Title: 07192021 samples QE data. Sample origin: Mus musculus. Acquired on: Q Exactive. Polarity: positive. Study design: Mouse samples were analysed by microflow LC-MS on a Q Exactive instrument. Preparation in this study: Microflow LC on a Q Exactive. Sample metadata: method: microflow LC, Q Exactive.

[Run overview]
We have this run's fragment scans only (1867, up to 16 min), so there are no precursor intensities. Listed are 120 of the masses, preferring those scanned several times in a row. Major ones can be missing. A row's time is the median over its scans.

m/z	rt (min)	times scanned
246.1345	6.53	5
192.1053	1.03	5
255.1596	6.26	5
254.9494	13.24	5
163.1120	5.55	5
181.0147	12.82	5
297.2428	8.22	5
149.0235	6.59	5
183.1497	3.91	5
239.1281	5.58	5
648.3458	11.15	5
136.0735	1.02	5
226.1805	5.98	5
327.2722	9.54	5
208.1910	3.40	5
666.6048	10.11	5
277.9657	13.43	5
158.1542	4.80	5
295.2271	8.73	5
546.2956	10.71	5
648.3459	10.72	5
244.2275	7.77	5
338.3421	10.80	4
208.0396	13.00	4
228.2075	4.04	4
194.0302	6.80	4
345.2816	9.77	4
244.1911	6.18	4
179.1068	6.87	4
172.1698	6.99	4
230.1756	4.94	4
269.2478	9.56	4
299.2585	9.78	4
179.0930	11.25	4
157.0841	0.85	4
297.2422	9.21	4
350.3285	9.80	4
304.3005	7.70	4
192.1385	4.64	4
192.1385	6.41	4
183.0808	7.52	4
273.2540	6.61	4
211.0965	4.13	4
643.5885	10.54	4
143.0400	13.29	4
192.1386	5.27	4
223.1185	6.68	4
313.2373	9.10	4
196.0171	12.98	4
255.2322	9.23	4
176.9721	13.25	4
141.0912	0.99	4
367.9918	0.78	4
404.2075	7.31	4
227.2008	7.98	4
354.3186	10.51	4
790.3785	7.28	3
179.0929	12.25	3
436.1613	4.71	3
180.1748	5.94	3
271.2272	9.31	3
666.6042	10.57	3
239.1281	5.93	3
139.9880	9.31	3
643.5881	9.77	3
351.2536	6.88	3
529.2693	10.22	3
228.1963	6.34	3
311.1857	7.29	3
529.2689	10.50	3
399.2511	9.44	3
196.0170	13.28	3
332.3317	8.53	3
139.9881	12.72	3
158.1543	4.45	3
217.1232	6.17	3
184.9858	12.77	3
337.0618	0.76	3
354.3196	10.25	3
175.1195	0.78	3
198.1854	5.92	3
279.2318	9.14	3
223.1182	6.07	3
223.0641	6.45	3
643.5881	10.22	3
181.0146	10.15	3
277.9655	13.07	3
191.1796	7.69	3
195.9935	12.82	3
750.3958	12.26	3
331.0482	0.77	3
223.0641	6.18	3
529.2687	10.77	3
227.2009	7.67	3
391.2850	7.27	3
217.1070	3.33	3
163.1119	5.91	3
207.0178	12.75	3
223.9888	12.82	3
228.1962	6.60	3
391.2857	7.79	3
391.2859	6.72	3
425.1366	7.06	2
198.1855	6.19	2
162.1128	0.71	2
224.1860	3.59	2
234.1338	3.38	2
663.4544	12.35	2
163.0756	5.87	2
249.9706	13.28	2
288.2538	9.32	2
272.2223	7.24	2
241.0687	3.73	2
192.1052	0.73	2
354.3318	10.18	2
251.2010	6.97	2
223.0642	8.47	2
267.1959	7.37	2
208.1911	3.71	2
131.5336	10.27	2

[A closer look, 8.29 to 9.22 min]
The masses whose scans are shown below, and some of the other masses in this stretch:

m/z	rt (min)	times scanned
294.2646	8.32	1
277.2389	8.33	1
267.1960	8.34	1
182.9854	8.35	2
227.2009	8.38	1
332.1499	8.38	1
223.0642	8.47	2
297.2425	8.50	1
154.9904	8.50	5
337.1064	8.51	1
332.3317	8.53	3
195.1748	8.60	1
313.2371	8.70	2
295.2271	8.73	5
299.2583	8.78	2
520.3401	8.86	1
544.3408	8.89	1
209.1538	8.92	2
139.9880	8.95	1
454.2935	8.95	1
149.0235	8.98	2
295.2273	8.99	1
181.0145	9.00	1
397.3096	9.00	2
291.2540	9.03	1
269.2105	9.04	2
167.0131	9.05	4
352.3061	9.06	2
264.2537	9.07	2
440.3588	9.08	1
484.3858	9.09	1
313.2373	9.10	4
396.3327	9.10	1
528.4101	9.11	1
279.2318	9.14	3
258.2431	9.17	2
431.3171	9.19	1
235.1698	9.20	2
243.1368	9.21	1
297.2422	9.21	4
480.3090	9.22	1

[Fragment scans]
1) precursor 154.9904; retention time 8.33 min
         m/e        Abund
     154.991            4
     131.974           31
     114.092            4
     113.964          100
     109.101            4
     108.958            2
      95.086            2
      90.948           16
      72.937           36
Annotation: Reads as inorganic or metal-containing ion.

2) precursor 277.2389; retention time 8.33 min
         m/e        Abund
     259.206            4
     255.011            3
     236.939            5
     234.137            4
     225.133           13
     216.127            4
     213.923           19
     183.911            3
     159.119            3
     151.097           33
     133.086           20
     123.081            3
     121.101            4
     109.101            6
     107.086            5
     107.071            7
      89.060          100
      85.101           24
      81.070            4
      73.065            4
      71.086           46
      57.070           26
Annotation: Best ion formula, uncertain: C15H33O4+. A better scan would help confirm this.
Chance of each structure for C15H32O4 [M+H]+: 2-[2-(2-nonoxyethoxy)ethoxy]ethanol, CCCCCCCCCOCCOCCOCCO (33%); something else (67%)
Peak formulas, by exact mass: 57.070 C4H9+; 71.086 C5H11+; 73.065 C4H9O+; 85.101 C6H13+; 107.071 C4H11O3+; 107.086 C8H11+; 109.101 C8H13+; 121.101 C9H13+; 151.097 C6H15O4+

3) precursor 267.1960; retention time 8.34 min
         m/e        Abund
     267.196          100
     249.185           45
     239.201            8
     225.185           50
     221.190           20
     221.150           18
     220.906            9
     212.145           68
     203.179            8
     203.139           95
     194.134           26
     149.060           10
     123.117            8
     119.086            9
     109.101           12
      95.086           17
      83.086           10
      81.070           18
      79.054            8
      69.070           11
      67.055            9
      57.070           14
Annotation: Ion formula C16H27O3+; adduct and structure open.

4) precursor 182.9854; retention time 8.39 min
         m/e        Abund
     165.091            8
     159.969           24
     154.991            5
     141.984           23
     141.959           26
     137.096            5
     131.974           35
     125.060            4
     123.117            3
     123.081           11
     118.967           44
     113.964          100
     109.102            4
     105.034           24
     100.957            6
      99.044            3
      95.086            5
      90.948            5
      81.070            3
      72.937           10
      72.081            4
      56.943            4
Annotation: Reads as inorganic or metal-containing ion.

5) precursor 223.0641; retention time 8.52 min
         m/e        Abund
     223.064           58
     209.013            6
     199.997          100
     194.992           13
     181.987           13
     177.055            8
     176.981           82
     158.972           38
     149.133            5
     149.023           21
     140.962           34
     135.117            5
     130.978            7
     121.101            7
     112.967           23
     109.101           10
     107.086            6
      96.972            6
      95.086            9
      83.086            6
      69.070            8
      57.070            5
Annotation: Low-mass fragments fit 107.086 C8H11+, 95.086 C7H11+, 83.086 C6H11+, 69.070 C5H9+, 57.070 C4H9+.

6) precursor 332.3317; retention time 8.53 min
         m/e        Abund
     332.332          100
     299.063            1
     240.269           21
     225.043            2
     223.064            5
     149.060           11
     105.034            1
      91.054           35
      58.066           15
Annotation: [M]+ of C23H42N: Benzyl-dimethyl-tetradecylammonium, CCCCCCCCCCCCCC[N+](C)(C)Cc1ccccc1, or an isomer much like it. Likely class: Benzene and substituted derivatives.
Peak formulas, by exact mass: 58.066 C3H8N+; 91.054 C7H7+; 240.269 C16H34N+; 332.332 C23H42N+ precursor

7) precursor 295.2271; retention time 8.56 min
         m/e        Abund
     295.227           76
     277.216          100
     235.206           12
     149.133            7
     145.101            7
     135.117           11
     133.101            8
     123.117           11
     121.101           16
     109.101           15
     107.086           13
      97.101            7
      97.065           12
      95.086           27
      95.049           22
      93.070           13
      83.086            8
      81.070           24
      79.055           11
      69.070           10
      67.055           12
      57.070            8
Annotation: Ion formula C18H31O3+; adduct and structure open.
Peak formulas, by exact mass: 57.070 C4H9+; 67.055 C5H7+; 69.070 C5H9+; 79.055 C6H7+; 81.070 C6H9+; 83.086 C6H11+; 93.070 C7H9+; 95.049 C6H7O+; 95.086 C7H11+; 97.065 C6H9O+; 97.101 C7H13+; 107.086 C8H11+; 109.101 C8H13+; 121.101 C9H13+; 123.117 C9H15+; 133.101 C10H13+; 135.117 C10H15+; 145.101 C11H13+; 149.133 C11H17+; 235.206 C16H27O+; 277.216 C18H29O2+; 295.227 C18H31O3+ precursor

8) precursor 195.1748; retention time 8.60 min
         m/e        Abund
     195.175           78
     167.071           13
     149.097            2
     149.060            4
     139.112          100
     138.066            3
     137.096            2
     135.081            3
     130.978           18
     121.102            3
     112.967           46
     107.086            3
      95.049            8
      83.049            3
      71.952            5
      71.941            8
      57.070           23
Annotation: Likely formula C13H22O ([M+H]+, ion C13H23O+).
Peak formulas, by exact mass: 57.070 C4H9+; 95.049 C6H7O+; 139.112 C9H15O+; 195.175 C13H23O+ precursor

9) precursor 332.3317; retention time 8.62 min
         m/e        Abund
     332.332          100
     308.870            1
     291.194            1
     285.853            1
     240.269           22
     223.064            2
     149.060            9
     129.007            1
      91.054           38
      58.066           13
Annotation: [M]+ of C23H42N: Benzyl-dimethyl-tetradecylammonium, CCCCCCCCCCCCCC[N+](C)(C)Cc1ccccc1, or an isomer much like it. Likely class: Benzene and substituted derivatives.
Peak formulas, by exact mass: 58.066 C3H8N+; 91.054 C7H7+; 240.269 C16H34N+; 332.332 C23H42N+ precursor

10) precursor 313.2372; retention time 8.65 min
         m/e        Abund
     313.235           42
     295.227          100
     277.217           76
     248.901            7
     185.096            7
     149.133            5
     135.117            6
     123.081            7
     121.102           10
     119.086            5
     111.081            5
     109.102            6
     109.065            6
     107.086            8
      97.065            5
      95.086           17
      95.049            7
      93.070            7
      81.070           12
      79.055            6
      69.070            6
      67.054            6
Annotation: Likely formula C18H32O4 ([M+H]+, ion C18H33O4+).
Peak formulas, by exact mass: 67.054 C5H7+; 69.070 C5H9+; 79.055 C6H7+; 81.070 C6H9+; 93.070 C7H9+; 95.049 C6H7O+; 95.086 C7H11+; 97.065 C6H9O+; 107.086 C8H11+; 109.065 C7H9O+; 109.102 C8H13+; 111.081 C7H11O+; 119.086 C9H11+; 121.102 C9H13+; 123.081 C8H11O+; 135.117 C10H15+; 149.133 C11H17+; 277.217 C18H29O2+; 295.227 C18H31O3+; 313.235 C18H33O4+ precursor

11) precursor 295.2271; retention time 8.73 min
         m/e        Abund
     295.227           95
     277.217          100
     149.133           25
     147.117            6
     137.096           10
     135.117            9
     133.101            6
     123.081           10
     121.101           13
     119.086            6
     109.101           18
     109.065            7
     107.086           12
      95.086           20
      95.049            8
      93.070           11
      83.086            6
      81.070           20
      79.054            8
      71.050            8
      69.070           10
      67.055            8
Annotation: Comes out with scan 10, and together they fit one molecule, C18H32O4, as [M+H]+ there and [M+H-H2O]+ here. So this ion is probably C18H31O3+.
Peak formulas, by exact mass: 67.055 C5H7+; 69.070 C5H9+; 71.050 C4H7O+; 79.054 C6H7+; 81.070 C6H9+; 83.086 C6H11+; 93.070 C7H9+; 95.049 C6H7O+; 95.086 C7H11+; 107.086 C8H11+; 109.065 C7H9O+; 109.101 C8H13+; 119.086 C9H11+; 121.101 C9H13+; 123.081 C8H11O+; 133.101 C10H13+; 135.117 C10H15+; 137.096 C9H13O+; 147.117 C11H15+; 149.133 C11H17+; 277.217 C18H29O2+; 295.227 C18H31O3+ precursor

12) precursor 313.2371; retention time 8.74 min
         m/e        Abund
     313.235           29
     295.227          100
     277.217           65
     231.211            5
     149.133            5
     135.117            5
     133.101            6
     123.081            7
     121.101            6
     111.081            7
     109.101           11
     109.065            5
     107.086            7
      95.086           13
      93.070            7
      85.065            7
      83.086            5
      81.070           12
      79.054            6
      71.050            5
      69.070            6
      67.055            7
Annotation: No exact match. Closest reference: FA 18:2;O3 ([M+H-H2O]+ 311.2217), shifted by +2.0157 (+H2). That gives C18H33O4+. The scaffold is a hypothesis.
Peak formulas, by exact mass: 67.055 C5H7+; 69.070 C5H9+; 79.054 C6H7+; 81.070 C6H9+; 83.086 C6H11+; 85.065 C5H9O+; 93.070 C7H9+; 95.086 C7H11+; 107.086 C8H11+; 109.065 C7H9O+; 109.101 C8H13+; 111.081 C7H11O+; 121.101 C9H13+; 123.081 C8H11O+; 133.101 C10H13+; 135.117 C10H15+; 149.133 C11H17+; 231.211 C17H27+; 277.217 C18H29O2+; 295.227 C18H31O3+; 313.235 C18H33O4+ precursor

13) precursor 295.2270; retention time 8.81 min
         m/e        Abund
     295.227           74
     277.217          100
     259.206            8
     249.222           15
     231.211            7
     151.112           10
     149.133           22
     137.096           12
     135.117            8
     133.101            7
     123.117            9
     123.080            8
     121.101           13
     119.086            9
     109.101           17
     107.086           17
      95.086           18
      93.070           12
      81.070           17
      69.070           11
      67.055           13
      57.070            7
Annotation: Comes out with scan 10, and the two masses fit one molecule, C18H32O4, as [M+H]+ there and [M+H-H2O]+ here. So this ion is probably C18H31O3+.
Peak formulas, by exact mass: 57.070 C4H9+; 67.055 C5H7+; 69.070 C5H9+; 81.070 C6H9+; 93.070 C7H9+; 95.086 C7H11+; 107.086 C8H11+; 109.101 C8H13+; 119.086 C9H11+; 121.101 C9H13+; 123.080 C8H11O+; 123.117 C9H15+; 133.101 C10H13+; 135.117 C10H15+; 137.096 C9H13O+; 149.133 C11H17+; 151.112 C10H15O+; 231.211 C17H27+; 249.222 C17H29O+; 259.206 C18H27O+; 277.217 C18H29O2+; 295.227 C18H31O3+ precursor

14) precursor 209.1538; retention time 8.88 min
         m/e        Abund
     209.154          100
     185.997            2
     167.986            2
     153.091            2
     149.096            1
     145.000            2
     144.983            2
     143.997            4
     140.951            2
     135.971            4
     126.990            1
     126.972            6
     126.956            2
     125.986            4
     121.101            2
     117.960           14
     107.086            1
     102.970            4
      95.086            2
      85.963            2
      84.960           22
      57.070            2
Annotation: Best ion formula, uncertain: C13H21O2+.

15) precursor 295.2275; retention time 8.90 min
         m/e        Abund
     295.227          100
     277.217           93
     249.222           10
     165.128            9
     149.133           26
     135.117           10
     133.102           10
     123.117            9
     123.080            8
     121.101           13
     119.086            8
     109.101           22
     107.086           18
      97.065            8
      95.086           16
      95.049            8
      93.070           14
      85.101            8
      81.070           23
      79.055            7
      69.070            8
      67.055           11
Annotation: This mass peaks at the same time as that of scan 10, and together they fit one molecule, C18H32O4, as [M+H]+ there and [M+H-H2O]+ here. So this ion is probably C18H31O3+.
Peak formulas, by exact mass: 67.055 C5H7+; 69.070 C5H9+; 79.055 C6H7+; 81.070 C6H9+; 85.101 C6H13+; 93.070 C7H9+; 95.049 C6H7O+; 95.086 C7H11+; 97.065 C6H9O+; 107.086 C8H11+; 109.101 C8H13+; 119.086 C9H11+; 121.101 C9H13+; 123.080 C8H11O+; 123.117 C9H15+; 133.102 C10H13+; 135.117 C10H15+; 149.133 C11H17+; 165.128 C11H17O+; 249.222 C17H29O+; 277.217 C18H29O2+; 295.227 C18H31O3+ precursor

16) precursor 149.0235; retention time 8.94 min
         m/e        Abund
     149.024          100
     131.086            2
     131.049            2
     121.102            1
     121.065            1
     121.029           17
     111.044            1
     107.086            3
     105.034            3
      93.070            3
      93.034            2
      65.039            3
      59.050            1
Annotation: Ion formula C8H5O3+; adduct and structure open.
Peak formulas, by exact mass: 65.039 C5H5+; 93.034 C6H5O+; 105.034 C7H5O+; 121.029 C7H5O2+; 149.024 C8H5O3+ precursor

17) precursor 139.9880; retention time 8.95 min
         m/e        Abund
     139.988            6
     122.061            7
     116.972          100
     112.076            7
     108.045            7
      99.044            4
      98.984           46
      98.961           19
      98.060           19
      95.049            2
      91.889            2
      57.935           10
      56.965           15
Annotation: Reads as inorganic or metal-containing ion.

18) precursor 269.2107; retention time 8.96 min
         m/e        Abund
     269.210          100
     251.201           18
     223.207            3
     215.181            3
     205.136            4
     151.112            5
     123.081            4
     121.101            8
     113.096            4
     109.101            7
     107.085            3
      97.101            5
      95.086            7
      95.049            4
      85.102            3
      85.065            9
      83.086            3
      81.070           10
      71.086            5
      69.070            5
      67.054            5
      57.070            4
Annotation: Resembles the [M+H-H2O]+ spectrum of 8-hydroxy-8-(3-octyloxiran-2-yl)octanoic acid (CCCCCCCCC1OC1C(O)CCCCCCC(=O)O, m/z 297.2424); the precursor differs by -C2H4. That gives C16H29O3+. The link is tentative.
Peak formulas, by exact mass: 57.070 C4H9+; 67.054 C5H7+; 69.070 C5H9+; 71.086 C5H11+; 81.070 C6H9+; 83.086 C6H11+; 85.065 C5H9O+; 85.102 C6H13+; 95.049 C6H7O+; 95.086 C7H11+; 97.101 C7H13+; 107.085 C8H11+; 109.101 C8H13+; 113.096 C7H13O+; 121.101 C9H13+; 123.081 C8H11O+; 151.112 C10H15O+; 215.181 C16H23+; 223.207 C15H27O+; 251.201 C16H27O2+; 269.210 C16H29O3+ precursor

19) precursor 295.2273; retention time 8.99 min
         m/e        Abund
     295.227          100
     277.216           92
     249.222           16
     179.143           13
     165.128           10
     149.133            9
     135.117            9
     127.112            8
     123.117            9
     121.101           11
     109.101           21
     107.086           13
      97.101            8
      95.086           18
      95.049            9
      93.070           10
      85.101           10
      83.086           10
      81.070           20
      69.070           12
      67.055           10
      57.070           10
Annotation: Ion formula C18H31O3+; adduct and structure open.
Peak formulas, by exact mass: 57.070 C4H9+; 67.055 C5H7+; 69.070 C5H9+; 81.070 C6H9+; 83.086 C6H11+; 85.101 C6H13+; 93.070 C7H9+; 95.049 C6H7O+; 95.086 C7H11+; 97.101 C7H13+; 107.086 C8H11+; 109.101 C8H13+; 121.101 C9H13+; 123.117 C9H15+; 127.112 C8H15O+; 135.117 C10H15+; 149.133 C11H17+; 165.128 C11H17O+; 179.143 C12H19O+; 249.222 C17H29O+; 277.216 C18H29O2+; 295.227 C18H31O3+ precursor

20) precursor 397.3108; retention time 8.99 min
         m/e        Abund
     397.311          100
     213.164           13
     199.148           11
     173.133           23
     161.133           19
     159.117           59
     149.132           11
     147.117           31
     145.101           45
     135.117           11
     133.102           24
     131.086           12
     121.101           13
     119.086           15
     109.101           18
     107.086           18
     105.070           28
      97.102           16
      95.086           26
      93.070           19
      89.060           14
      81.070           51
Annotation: Ion formula C27H41O2+; adduct and structure open. Likely class: Steroids and steroid derivatives.
Chance of each structure: 3beta,7alpha-Dihydroxy-5-cholestenoate, CC(CCCC(C)C1CCC2C3C(O)C=C4CC(O)CCC4(C)C3CCC12C)C(=O)O as [M+H-2H2O]+ (22%); CC(CCCC(C)C1CCC2C3C=CC4=CC(O)CCC4(C)C3CCC12C)C(=O)O as [M+H-H2O]+ (4%); 3beta,4beta-dihydroxycholest-5-en-26-oate, CC(CCCC(C)C1CCC2C3CC=C4C(O)C(O)CCC4(C)C3CCC12C)C(=O)O as [M+H-2H2O]+ (4%); something else (70%)
Peak formulas, by exact mass: 81.070 C6H9+; 93.070 C7H9+; 95.086 C7H11+; 97.102 C7H13+; 105.070 C8H9+; 107.086 C8H11+; 109.101 C8H13+; 119.086 C9H11+; 121.101 C9H13+; 131.086 C10H11+; 133.102 C10H13+; 135.117 C10H15+; 145.101 C11H13+; 147.117 C11H15+; 149.132 C11H17+; 159.117 C12H15+; 161.133 C12H17+; 173.133 C13H17+; 199.148 C15H19+; 213.164 C16H21+; 397.311 C27H41O2+ precursor

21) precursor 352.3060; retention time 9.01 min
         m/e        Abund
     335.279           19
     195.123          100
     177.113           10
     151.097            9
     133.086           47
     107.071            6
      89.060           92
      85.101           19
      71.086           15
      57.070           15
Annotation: Likely formula C18H38O5 ([M+NH4]+, ion C18H42NO5+). Likely class: Organooxygen compounds.
Chance of each structure for C18H38O5 [M+NH4]+: 2-[2-[2-(2-decoxyethoxy)ethoxy]ethoxy]ethanol, CCCCCCCCCCOCCOCCOCCOCCO (37%); 2-[2-[2-[2-(8-methylnonoxy)ethoxy]ethoxy]ethoxy]ethanol, CC(C)CCCCCCCOCCOCCOCCOCCO (5%); something else (58%)
Peak formulas, by exact mass: 57.070 C4H9+; 71.086 C5H11+; 85.101 C6H13+; 107.071 C4H11O3+; 151.097 C6H15O4+; 195.123 C8H19O5+; 335.279 C18H39O5+

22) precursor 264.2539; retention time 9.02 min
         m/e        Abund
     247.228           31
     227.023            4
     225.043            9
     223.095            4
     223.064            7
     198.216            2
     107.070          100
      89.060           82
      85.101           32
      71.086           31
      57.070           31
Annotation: Likely formula C14H30O3 ([M+NH4]+, ion C14H34NO3+).
Chance of each structure for C14H30O3 [M+NH4]+: 2-(2-decoxyethoxy)ethanol, CCCCCCCCCCOCCOCCO (24%); 2-[2-(8-methylnonoxy)ethoxy]ethanol, CC(C)CCCCCCCOCCOCCO (8%); 2-[2-(7-methylnonoxy)ethoxy]ethanol, CCC(C)CCCCCCOCCOCCO (4%); something else (64%)
Peak formulas, by exact mass: 57.070 C4H9+; 71.086 C5H11+; 85.101 C6H13+; 107.070 C4H11O3+; 247.228 C14H31O3+

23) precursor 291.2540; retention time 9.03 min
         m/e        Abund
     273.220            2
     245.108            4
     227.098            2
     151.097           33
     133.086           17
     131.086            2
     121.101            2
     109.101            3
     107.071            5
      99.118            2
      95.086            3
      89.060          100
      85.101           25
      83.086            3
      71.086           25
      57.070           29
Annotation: [M+H]+ of C16H34O4; probably 2-[2-(2-decoxyethoxy)ethoxy]ethanol, CCCCCCCCCCOCCOCCOCCO or a near isomer. Likely class: Organooxygen compounds.
Peak formulas, by exact mass: 57.070 C4H9+; 71.086 C5H11+; 85.101 C6H13+; 107.071 C4H11O3+; 151.097 C6H15O4+

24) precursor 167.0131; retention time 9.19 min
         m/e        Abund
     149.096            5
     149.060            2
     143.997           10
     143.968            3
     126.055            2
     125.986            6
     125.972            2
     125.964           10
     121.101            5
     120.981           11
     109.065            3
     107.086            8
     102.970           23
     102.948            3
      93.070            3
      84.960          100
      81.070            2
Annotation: Reads as inorganic or metal-containing ion.

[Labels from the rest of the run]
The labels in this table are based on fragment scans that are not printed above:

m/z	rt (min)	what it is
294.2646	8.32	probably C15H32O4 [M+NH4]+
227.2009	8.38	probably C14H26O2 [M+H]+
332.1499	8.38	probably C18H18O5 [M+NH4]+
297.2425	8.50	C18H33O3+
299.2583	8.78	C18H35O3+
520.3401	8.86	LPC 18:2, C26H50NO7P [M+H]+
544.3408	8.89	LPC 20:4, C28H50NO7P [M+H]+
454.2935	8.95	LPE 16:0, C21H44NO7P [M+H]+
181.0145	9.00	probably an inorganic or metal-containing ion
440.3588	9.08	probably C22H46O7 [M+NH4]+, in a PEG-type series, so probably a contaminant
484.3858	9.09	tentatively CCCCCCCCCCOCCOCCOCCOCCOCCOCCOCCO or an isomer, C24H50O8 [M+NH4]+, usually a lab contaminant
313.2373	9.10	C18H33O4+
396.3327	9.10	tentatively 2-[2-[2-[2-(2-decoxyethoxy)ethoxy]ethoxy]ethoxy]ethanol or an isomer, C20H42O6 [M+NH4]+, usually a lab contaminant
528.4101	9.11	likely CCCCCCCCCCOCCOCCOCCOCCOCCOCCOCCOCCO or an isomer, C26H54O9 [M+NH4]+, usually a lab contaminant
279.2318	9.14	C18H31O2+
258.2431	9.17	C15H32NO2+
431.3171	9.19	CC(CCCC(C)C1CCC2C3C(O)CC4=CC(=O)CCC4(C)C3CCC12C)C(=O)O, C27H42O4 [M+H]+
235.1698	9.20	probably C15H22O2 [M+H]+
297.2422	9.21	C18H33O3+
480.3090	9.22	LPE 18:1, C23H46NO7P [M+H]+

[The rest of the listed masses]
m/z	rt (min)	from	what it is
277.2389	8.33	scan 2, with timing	probably [M+H]+ of the molecule that gives 294.2646 (C15H32O4)
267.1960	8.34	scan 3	probably C16H27O3+
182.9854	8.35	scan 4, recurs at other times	probably an inorganic or metal-containing ion (perhaps background, or a peak's tail)
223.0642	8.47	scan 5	unlabelled
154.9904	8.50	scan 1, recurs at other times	probably an inorganic or metal-containing ion (perhaps background, or a peak's tail)
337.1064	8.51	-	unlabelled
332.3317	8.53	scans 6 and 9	Benzyl-dimethyl-tetradecylammonium or an isomer, C23H42N [M]+, usually a lab contaminant
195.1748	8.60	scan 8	probably C13H22O [M+H]+
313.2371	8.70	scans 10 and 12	probably C18H32O4 [M+H]+
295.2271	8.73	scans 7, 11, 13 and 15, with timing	probably [M+H-H2O]+ of the molecule that gives 313.2371 (C18H32O4)
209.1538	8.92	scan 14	tentatively C13H21O2+
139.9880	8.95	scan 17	probably an inorganic or metal-containing ion
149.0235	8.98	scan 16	C8H5O3+
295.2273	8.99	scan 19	C18H31O3+
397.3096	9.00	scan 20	C27H41O2+
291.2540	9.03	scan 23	likely 2-[2-(2-decoxyethoxy)ethoxy]ethanol or an isomer, C16H34O4 [M+H]+, usually a lab contaminant
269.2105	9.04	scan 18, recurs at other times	C16H29O3+ (perhaps background, or a peak's tail)
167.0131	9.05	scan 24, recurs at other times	probably an inorganic or metal-containing ion (perhaps background, or a peak's tail)
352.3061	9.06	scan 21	probably C18H38O5 [M+NH4]+, in a PEG-type series, so probably a contaminant
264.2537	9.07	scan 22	probably C14H30O3 [M+NH4]+
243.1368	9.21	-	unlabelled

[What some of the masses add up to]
- At 8.32 min, 2 masses probably come from one molecule, C15H32O4: 294.2646 [M+NH4]+ and 277.2389 [M+H]+.
- At 8.70 min, 2 masses probably come from one molecule, C18H32O4: 313.2371 [M+H]+ and 295.2271 [M+H-H2O]+.